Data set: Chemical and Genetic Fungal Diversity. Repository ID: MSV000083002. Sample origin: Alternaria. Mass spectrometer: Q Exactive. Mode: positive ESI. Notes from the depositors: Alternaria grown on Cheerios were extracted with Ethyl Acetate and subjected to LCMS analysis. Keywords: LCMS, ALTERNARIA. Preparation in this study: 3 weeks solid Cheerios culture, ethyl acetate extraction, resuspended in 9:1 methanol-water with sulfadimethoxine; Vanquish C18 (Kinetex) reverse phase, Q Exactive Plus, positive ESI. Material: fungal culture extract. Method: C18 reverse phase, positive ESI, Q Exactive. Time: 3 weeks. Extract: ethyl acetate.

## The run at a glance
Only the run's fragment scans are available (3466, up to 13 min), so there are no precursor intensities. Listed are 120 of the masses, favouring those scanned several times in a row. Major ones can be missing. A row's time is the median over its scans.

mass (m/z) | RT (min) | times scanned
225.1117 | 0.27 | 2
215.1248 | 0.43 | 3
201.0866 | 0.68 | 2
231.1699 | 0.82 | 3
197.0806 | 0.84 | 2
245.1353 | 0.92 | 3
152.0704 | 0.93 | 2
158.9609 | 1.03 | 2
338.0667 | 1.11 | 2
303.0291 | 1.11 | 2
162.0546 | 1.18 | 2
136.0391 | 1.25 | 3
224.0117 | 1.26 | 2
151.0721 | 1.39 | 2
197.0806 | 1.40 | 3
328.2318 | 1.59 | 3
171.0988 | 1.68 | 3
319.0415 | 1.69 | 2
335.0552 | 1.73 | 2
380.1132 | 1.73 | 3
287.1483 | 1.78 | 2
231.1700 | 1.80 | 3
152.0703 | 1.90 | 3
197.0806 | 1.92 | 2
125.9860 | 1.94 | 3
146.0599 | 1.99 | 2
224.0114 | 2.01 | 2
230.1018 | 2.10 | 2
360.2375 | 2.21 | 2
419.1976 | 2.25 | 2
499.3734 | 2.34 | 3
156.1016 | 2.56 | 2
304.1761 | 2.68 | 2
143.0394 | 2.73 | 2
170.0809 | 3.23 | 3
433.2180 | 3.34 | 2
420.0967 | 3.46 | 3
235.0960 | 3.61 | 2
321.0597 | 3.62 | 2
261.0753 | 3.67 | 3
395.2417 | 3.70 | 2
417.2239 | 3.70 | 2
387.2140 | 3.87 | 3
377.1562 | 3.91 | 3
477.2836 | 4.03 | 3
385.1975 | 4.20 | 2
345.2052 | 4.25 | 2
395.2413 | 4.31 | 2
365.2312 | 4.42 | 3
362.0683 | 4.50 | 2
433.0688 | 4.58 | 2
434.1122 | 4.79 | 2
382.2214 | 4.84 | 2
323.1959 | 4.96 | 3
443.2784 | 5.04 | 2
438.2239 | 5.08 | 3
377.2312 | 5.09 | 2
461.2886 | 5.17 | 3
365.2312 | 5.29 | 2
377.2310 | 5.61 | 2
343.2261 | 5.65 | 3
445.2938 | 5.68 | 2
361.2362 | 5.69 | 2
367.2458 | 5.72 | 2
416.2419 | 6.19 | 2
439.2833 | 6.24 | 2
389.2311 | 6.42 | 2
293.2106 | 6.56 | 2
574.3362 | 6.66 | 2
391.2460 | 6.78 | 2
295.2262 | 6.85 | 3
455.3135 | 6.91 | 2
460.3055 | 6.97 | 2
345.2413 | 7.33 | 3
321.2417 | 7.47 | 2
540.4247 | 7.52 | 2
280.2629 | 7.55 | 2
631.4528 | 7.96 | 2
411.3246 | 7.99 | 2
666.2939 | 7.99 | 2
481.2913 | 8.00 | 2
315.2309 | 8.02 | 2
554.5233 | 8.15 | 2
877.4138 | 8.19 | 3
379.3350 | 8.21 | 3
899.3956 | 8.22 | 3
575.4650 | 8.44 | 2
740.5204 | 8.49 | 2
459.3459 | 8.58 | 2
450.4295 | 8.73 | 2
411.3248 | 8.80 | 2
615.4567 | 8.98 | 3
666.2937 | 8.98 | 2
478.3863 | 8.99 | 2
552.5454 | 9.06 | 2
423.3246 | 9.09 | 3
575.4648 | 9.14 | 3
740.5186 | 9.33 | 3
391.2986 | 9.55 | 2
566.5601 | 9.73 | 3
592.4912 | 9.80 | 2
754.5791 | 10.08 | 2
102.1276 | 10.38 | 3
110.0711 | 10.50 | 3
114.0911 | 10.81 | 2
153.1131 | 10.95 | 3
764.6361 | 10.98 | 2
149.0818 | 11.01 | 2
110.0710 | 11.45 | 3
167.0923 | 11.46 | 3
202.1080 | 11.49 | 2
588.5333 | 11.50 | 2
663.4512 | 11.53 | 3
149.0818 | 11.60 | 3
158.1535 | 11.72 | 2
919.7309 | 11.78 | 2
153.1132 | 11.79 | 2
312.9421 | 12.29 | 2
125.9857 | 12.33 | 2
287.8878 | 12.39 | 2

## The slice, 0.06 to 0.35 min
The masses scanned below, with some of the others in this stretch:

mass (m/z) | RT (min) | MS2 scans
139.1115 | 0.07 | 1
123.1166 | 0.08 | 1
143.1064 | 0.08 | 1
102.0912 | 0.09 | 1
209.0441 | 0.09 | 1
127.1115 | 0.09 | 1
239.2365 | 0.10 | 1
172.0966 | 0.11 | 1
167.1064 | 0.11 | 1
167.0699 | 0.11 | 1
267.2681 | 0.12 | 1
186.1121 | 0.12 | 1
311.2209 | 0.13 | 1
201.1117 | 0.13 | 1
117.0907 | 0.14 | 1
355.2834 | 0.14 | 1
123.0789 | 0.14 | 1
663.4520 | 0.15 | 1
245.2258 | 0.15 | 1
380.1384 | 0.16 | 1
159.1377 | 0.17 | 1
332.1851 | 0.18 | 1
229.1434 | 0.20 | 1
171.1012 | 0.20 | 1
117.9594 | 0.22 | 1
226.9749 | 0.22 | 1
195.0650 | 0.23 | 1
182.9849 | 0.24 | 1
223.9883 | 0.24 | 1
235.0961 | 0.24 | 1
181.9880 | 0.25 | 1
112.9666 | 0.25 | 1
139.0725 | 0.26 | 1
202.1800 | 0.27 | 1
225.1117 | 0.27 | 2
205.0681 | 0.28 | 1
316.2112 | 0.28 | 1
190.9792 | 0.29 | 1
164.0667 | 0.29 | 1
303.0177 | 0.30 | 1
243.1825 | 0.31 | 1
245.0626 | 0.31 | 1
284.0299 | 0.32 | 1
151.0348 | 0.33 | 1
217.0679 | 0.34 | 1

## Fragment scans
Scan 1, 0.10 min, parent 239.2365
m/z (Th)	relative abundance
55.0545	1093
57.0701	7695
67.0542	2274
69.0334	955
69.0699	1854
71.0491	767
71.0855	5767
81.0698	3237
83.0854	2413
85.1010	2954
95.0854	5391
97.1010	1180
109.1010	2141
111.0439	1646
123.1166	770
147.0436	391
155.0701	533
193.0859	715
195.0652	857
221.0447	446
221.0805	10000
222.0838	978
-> The ion is C16H31O+. Class: Fatty Acyls.
Peak assignments:
- 55.0545 = C4H7+
- 57.0701 = C4H9+
- 67.0542 = C5H7+
- 69.0334 = C4H5O+
- 69.0699 = C5H9+
- 71.0491 = C4H7O+
- 71.0855 = C5H11+
- 81.0698 = C6H9+
- 83.0854 = C6H11+
- 85.1010 = C6H13+
- 95.0854 = C7H11+
- 97.1010 = C7H13+
- 109.1010 = C8H13+
- 123.1166 = C9H15+

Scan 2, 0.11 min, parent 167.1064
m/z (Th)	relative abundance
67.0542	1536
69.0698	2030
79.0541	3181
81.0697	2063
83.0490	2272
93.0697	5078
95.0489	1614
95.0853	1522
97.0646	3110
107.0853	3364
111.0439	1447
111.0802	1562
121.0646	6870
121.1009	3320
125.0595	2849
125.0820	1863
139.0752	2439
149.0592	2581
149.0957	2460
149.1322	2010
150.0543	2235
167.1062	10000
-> Losses from the precursor: H2O to 149.0957, C3H6 to 125.0595, C2H6O to 121.0646, C2H4O2 to 107.0853. Low-mass fragments fit 149.0957 C10H13O+, 139.0752 C8H11O2+, 125.0595 C7H9O2+, 121.0646 C8H9O+, 111.0802 C7H11O+, 111.0439 C6H7O2+, 107.0853 C8H11+, 97.0646 C6H9O+, 95.0853 C7H11+, 95.0489 C6H7O+, 93.0697 C7H9+, 83.0490 C5H7O+, 81.0697 C6H9+, 79.0541 C6H7+, 69.0698 C5H9+, 67.0542 C5H7+.

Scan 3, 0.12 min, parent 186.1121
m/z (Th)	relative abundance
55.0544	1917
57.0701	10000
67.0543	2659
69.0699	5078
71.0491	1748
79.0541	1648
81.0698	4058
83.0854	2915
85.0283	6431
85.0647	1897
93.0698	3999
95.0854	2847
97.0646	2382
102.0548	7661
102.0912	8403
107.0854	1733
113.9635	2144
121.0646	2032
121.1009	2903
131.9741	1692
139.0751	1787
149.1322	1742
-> Ion C9H16NO3+, likely [M+H]+ of C9H15NO3; structure open.
Peak assignments:
- 55.0544 = C4H7+
- 57.0701 = C4H9+
- 67.0543 = C5H7+
- 69.0699 = C5H9+
- 71.0491 = C4H7O+
- 79.0541 = C6H7+
- 81.0698 = C6H9+
- 83.0854 = C6H11+
- 85.0283 = C4H5O2+
- 85.0647 = C5H9O+
- 93.0698 = C7H9+
- 95.0854 = C7H11+
- 97.0646 = C6H9O+
- 102.0548 = C4H8NO2+
- 102.0912 = C5H12NO+
- 107.0854 = C8H11+
- 121.0646 = C8H9O+
- 139.0751 = C8H11O2+
Candidates for C9H15NO3 [M+H]+, with the chance of each:
- CC(=O)CC(=O)NC(=O)CC(C)C (in silico) (0.07)
- 2-methyl-N-(3-oxobutanoyl)butanamide, CCC(C)C(=O)NC(=O)CC(C)=O (0.06)
- N-(3-oxobutanoyl)pentanamide, CCCCC(=O)NC(=O)CC(C)=O (0.04)
- other (0.83)

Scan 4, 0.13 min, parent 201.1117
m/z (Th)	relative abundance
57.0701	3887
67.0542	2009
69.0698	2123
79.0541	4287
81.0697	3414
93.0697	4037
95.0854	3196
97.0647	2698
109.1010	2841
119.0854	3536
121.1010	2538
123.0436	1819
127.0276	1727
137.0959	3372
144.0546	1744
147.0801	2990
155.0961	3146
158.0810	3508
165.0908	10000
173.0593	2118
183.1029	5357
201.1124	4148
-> Ion C10H17O4+, likely [M+H]+ of C10H16O4; structure open.
Peak assignments:
- 57.0701 = C4H9+
- 67.0542 = C5H7+
- 69.0698 = C5H9+
- 79.0541 = C6H7+
- 81.0697 = C6H9+
- 93.0697 = C7H9+
- 95.0854 = C7H11+
- 97.0647 = C6H9O+
- 109.1010 = C8H13+
- 119.0854 = C9H11+
- 123.0436 = C7H7O2+
- 137.0959 = C9H13O+
- 147.0801 = C10H11O+
- 165.0908 = C10H13O2+
- 201.1124 = C10H17O4+ precursor

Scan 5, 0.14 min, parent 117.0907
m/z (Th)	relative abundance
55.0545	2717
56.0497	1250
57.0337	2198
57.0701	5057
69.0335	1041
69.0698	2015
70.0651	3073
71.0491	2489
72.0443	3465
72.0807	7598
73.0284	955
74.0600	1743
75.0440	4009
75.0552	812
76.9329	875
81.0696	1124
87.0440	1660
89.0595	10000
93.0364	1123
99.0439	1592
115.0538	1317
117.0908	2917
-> Losses from the precursor: C2H4 to 89.0595, C3H6 to 75.0440, C2H6O to 71.0491, C2H4O2 to 57.0701. Low-mass fragments fit 89.0595 C4H9O2+, 87.0440 C4H7O2+, 75.0552 C2H7N2O+, 75.0440 C3H7O2+, 74.0600 C3H8NO+, 73.0284 C3H5O2+, 72.0807 C4H10N+, 72.0443 C3H6NO+, 71.0491 C4H7O+, 70.0651 C4H8N+, 69.0698 C5H9+, 57.0701 C4H9+, 57.0337 C3H5O+, 56.0497 C3H6N+, 55.0545 C4H7+. Commonly read as 89.0595 (polyethylene glycol unit), 70.0651 (proline immonium), though other structures fit.

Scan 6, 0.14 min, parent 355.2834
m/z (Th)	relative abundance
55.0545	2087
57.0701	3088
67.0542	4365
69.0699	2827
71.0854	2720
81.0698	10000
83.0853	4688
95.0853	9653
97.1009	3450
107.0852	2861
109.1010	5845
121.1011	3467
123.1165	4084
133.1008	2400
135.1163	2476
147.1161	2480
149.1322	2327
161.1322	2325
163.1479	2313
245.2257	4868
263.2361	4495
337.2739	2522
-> Ion C21H39O4+, likely [M+H]+ of C21H38O4; structure open.
Peak assignments:
- 55.0545 = C4H7+
- 57.0701 = C4H9+
- 67.0542 = C5H7+
- 69.0699 = C5H9+
- 71.0854 = C5H11+
- 81.0698 = C6H9+
- 83.0853 = C6H11+
- 95.0853 = C7H11+
- 97.1009 = C7H13+
- 107.0852 = C8H11+
- 109.1010 = C8H13+
- 123.1165 = C9H15+
- 133.1008 = C10H13+
- 135.1163 = C10H15+
- 147.1161 = C11H15+
- 149.1322 = C11H17+
- 161.1322 = C12H17+
- 163.1479 = C12H19+
- 245.2257 = C18H29+
- 263.2361 = C18H31O+
- 337.2739 = C21H37O3+

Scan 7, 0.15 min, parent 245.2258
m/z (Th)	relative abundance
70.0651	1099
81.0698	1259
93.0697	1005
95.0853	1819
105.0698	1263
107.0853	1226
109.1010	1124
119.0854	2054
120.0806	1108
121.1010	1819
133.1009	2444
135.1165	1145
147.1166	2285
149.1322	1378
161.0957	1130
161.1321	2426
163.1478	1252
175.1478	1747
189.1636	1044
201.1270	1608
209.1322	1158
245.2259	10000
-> Losses from the precursor: C4H8 to 189.1636. Low-mass fragments fit 163.1478 C12H19+, 161.1321 C12H17+, 149.1322 C11H17+, 147.1166 C11H15+, 135.1165 C10H15+, 133.1009 C10H13+, 119.0854 C9H11+, 109.1010 C8H13+, 107.0853 C8H11+, 105.0698 C8H9+, 95.0853 C7H11+, 93.0697 C7H9+, 81.0698 C6H9+.

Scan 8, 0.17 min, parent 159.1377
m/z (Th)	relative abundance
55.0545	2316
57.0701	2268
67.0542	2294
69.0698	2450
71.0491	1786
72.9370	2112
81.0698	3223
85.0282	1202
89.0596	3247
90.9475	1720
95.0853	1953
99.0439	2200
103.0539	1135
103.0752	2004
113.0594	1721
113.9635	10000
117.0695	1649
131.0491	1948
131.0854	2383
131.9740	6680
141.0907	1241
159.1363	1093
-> Ion C9H19O2+, likely [M+H]+ of C9H18O2; structure open.

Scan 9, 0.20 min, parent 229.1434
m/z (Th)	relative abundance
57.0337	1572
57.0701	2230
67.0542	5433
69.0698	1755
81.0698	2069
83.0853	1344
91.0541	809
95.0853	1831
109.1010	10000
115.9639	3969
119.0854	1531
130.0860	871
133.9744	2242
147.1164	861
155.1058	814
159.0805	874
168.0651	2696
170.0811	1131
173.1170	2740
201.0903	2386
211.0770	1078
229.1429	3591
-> Ion C12H21O4+, likely [M+H]+ of C12H20O4; structure open.
Peak assignments:
- 57.0337 = C3H5O+
- 57.0701 = C4H9+
- 67.0542 = C5H7+
- 69.0698 = C5H9+
- 81.0698 = C6H9+
- 83.0853 = C6H11+
- 91.0541 = C7H7+
- 95.0853 = C7H11+
- 109.1010 = C8H13+
- 119.0854 = C9H11+
- 147.1164 = C11H15+
- 155.1058 = C9H15O2+
- 159.0805 = C11H11O+
- 173.1170 = C9H17O3+
- 229.1429 = C12H21O4+ precursor

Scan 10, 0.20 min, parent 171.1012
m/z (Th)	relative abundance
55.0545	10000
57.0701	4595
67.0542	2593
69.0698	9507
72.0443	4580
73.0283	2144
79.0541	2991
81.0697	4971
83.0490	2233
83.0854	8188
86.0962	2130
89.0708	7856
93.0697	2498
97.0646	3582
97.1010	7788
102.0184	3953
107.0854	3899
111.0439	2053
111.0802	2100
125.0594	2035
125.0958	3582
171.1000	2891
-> Losses from the precursor: CH2O2 to 125.0958, C2H4O2 to 111.0802, CH2O2 + H2O to 107.0854, C2H2O3 to 97.1010. Low-mass fragments fit 125.0958 C8H13O+, 125.0594 C7H9O2+, 111.0802 C7H11O+, 111.0439 C6H7O2+, 107.0854 C8H11+, 97.1010 C7H13+, 97.0646 C6H9O+, 93.0697 C7H9+, 83.0854 C6H11+, 83.0490 C5H7O+, 81.0697 C6H9+, 79.0541 C6H7+, 73.0283 C3H5O2+, 69.0698 C5H9+, 67.0542 C5H7+, 57.0701 C4H9+, 55.0545 C4H7+.

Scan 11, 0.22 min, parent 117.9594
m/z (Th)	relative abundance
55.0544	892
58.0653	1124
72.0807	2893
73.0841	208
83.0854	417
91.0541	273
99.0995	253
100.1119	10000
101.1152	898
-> Unknown.

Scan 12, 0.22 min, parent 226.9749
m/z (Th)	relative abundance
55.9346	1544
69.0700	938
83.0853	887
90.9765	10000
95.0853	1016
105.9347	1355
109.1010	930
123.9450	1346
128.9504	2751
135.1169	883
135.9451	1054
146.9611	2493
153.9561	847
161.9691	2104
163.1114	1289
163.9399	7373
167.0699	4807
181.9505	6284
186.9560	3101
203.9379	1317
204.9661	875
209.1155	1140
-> Likely inorganic or metal-containing ion.

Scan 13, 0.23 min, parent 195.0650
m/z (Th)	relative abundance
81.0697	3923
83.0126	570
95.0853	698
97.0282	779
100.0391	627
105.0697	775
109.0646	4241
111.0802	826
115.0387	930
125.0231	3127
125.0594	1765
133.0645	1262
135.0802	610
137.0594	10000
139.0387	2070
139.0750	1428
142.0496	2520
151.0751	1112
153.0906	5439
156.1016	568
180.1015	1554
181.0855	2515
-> Ion C10H11O4+, likely [M+H]+ of C10H10O4; structure open.
Peak assignments:
- 81.0697 = C6H9+
- 83.0126 = C4H3O2+
- 95.0853 = C7H11+
- 97.0282 = C5H5O2+
- 105.0697 = C8H9+
- 109.0646 = C7H9O+
- 111.0802 = C7H11O+
- 115.0387 = C5H7O3+
- 125.0231 = C6H5O3+
- 125.0594 = C7H9O2+
- 133.0645 = C9H9O+
- 137.0594 = C8H9O2+
- 139.0387 = C7H7O3+
- 139.0750 = C8H11O2+
- 151.0751 = C9H11O2+

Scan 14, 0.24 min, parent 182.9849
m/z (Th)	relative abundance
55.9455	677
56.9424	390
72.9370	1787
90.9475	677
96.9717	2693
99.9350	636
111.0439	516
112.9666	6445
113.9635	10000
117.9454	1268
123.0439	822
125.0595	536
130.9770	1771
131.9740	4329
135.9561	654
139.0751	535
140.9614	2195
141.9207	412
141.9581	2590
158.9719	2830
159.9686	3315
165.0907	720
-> Likely inorganic or metal-containing ion.

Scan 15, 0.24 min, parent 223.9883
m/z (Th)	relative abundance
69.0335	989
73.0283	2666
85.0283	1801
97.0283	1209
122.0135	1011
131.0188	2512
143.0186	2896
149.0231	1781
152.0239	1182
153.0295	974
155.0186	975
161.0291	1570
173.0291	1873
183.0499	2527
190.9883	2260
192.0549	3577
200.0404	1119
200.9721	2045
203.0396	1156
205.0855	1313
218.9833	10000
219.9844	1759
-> Likely inorganic or metal-containing ion. This scan alone may not settle the call.

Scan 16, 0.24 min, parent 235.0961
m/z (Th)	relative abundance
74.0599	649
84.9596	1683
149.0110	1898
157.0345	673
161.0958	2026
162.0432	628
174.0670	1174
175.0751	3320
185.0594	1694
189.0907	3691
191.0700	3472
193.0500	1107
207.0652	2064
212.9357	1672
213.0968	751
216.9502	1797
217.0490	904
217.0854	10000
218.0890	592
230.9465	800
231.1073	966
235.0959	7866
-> Ion C13H15O4+, likely [M+H]+ of C13H14O4; structure open.
Peak assignments:
- 161.0958 = C11H13O+
- 174.0670 = C11H10O2+•
- 175.0751 = C11H11O2+
- 185.0594 = C12H9O2+
- 189.0907 = C12H13O2+
- 191.0700 = C11H11O3+
- 193.0500 = C10H9O4+
- 207.0652 = C11H11O4+
- 217.0854 = C13H13O3+
- 235.0959 = C13H15O4+ precursor

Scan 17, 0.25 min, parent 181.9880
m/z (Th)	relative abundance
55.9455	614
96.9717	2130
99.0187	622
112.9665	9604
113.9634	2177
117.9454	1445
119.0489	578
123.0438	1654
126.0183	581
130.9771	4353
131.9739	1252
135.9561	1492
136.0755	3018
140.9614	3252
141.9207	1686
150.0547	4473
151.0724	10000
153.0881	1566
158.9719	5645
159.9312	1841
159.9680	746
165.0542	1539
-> Likely inorganic or metal-containing ion. This scan alone may not settle the call.

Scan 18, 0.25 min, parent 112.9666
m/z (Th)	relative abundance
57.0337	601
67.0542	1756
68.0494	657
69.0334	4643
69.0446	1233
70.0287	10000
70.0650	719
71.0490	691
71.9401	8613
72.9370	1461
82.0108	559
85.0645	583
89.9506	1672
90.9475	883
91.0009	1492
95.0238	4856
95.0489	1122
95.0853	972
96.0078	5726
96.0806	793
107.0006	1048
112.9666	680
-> Unknown.

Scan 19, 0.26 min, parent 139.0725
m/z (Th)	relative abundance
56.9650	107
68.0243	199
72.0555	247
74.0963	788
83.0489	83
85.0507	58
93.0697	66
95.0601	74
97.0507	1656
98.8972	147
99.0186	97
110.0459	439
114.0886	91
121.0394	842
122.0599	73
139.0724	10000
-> Ion formula probably C4H7N6+. Possibly formed in the source.

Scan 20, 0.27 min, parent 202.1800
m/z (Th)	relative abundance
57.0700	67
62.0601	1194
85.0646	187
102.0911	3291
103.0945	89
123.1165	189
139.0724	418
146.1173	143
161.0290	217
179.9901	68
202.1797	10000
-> [M+H]+ of C11H23NO2, probably 4-Hydroxy-1-(2-hydroxyethyl)-2,2,6,6-tetramethylpiperidine, CC1(C)CC(O)CC(C)(C)N1CCO. Class: Piperidines.
Peak assignments:
- 62.0601 = C2H8NO+
- 85.0646 = C5H9O+
- 102.0911 = C5H12NO+
- 123.1165 = C9H15+
- 146.1173 = C7H16NO2+
- 202.1797 = C11H24NO2+ precursor
Candidates for C11H23NO2 [M+H]+, with the chance of each:
- 4-Hydroxy-1-(2-hydroxyethyl)-2,2,6,6-tetramethylpiperidine, CC1(C)CC(O)CC(C)(C)N1CCO (0.78)
- 1-(2-hydroxyethyl)-2,2,5,6-tetramethylpiperidin-4-ol, CC1C(O)CC(C)(C)N(CCO)C1C (0.04)
- 1-(2-hydroxyethyl)-2,2,5,5-tetramethylpiperidin-4-ol, CC1(C)CN(CCO)C(C)(C)CC1O (0.04)
- other (0.14)

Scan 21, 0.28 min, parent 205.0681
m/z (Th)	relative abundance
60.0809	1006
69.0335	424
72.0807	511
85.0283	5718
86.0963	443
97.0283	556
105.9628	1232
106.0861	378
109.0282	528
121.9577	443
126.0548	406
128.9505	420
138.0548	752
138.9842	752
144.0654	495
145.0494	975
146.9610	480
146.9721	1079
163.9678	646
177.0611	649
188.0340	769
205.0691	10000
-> [M+Na]+ of C6H14O6; probably Mannitol, OCC(O)C(O)C(O)C(O)CO or a near isomer.

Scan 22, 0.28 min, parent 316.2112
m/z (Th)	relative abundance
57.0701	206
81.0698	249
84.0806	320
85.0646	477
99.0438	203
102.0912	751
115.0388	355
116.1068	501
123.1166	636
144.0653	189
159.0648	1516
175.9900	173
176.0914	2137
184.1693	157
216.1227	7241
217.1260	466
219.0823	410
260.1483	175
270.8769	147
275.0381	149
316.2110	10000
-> Tentatively COC(=O)CCC(=O)OCCN1C(C)(C)CC(O)CC1(C)C (C16H29NO5, [M+H]+).
Peak assignments:
- 84.0806 = C5H10N+
- 85.0646 = C5H9O+
- 102.0912 = C5H12NO+
- 115.0388 = C5H7O3+
- 116.1068 = C6H14NO+
- 123.1166 = C9H15+
- 159.0648 = C7H11O4+
- 176.0914 = C7H14NO4+
- 216.1227 = C10H18NO4+
- 316.2110 = C16H30NO5+ precursor
Candidates for C16H29NO5 [M+H]+, with the chance of each:
- COC(=O)CCC(=O)OCCN1C(C)(C)CC(O)CC1(C)C (0.64)
- C=C(CC(=O)OC)OOCCN1C(C)(C)CC(O)CC1(C)C (0.06)
- COC(=O)CCC(=O)OCCN1C(C)(C)CCC(O)C1(C)C (0.03)
- other (0.27)

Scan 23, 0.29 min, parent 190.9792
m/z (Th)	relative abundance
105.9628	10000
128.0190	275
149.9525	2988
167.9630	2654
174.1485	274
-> Likely inorganic or metal-containing ion.

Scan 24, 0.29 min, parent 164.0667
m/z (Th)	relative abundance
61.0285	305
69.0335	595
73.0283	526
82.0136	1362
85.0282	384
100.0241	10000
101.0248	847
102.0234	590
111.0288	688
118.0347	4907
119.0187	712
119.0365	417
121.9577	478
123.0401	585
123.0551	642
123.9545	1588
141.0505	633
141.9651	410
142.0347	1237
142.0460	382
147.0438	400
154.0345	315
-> Low-mass fragments fit 73.0283 C3H5O2+, 69.0335 C4H5O+.

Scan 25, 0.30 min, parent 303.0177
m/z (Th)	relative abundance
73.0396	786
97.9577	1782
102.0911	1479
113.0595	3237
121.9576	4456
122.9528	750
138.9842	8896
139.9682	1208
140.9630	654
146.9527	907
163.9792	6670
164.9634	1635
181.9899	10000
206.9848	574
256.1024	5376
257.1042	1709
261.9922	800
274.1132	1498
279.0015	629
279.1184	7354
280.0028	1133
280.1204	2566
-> Low-mass fragments fit 113.0595 C6H9O2+, 102.0911 C5H12NO+, 73.0396 C2H5N2O+.

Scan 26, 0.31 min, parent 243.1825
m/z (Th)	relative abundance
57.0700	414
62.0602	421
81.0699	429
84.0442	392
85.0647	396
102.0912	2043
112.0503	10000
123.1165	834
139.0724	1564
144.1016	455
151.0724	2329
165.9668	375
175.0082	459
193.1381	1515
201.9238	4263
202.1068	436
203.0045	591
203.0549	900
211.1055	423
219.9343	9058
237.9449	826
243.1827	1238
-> Low-mass fragments fit 123.1165 C9H15+, 112.0503 C4H6N3O+, 102.0912 C5H12NO+.

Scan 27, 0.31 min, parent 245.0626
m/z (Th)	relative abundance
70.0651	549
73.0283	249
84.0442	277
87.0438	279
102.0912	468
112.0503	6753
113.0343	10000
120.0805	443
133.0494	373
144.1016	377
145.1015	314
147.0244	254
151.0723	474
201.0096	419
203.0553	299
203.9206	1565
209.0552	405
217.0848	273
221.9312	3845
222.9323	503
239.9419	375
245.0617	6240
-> Ion formula probably C8H14NaO7+. Another ion of the same compound would help confirm this. Much of the strong signal is not assigned to this ion.

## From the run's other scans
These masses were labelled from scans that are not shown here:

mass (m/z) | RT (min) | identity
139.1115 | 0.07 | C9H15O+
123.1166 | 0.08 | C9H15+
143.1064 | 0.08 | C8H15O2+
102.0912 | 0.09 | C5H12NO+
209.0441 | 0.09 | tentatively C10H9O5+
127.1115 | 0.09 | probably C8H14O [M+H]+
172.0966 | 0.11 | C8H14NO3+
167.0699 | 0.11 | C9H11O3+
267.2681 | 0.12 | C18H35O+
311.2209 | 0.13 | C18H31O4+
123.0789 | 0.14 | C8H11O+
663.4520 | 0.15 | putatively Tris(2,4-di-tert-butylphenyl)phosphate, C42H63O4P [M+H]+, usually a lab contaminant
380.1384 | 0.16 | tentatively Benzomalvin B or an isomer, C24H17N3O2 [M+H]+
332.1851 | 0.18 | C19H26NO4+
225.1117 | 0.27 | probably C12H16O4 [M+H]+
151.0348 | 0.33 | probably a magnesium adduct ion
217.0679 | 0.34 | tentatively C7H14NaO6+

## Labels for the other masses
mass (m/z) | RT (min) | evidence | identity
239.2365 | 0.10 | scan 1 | C16H31O+
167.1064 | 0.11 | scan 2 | unknown
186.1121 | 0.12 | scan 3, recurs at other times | probably C9H15NO3 [M+H]+ (perhaps background, or a peak's tail)
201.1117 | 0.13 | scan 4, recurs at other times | probably C10H16O4 [M+H]+ (perhaps background, or a peak's tail)
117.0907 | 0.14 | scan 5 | unknown
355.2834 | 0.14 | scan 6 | probably C21H38O4 [M+H]+
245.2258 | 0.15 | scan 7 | unknown
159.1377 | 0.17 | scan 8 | probably C9H18O2 [M+H]+
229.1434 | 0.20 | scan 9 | probably C12H20O4 [M+H]+
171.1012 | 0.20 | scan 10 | unknown
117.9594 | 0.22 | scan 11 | unknown
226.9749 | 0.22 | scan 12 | probably an inorganic or metal-containing ion
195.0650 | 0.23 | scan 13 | probably C10H10O4 [M+H]+
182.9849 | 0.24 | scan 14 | probably an inorganic or metal-containing ion
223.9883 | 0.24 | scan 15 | probably an inorganic or metal-containing ion
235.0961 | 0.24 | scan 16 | probably C13H14O4 [M+H]+
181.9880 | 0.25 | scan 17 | probably an inorganic or metal-containing ion
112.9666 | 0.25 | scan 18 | unknown
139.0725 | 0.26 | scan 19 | tentatively C4H7N6+
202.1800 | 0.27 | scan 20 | likely 4-Hydroxy-1-(2-hydroxyethyl)-2,2,6,6-tetramethylpiperidine, C11H23NO2 [M+H]+, usually a lab contaminant
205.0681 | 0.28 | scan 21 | likely Mannitol or an isomer, C6H14O6 [M+Na]+
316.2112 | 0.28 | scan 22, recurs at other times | tentatively COC(=O)CCC(=O)OCCN1C(C)(C)CC(O)CC1(C)C, C16H29NO5 [M+H]+, usually a lab contaminant (perhaps background, or a peak's tail)
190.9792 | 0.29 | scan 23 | probably an inorganic or metal-containing ion
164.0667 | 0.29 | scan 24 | unknown
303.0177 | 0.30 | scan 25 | unknown
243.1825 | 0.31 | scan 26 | unknown
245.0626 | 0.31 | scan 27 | tentatively C8H14NaO7+ (the spectrum may be mixed)
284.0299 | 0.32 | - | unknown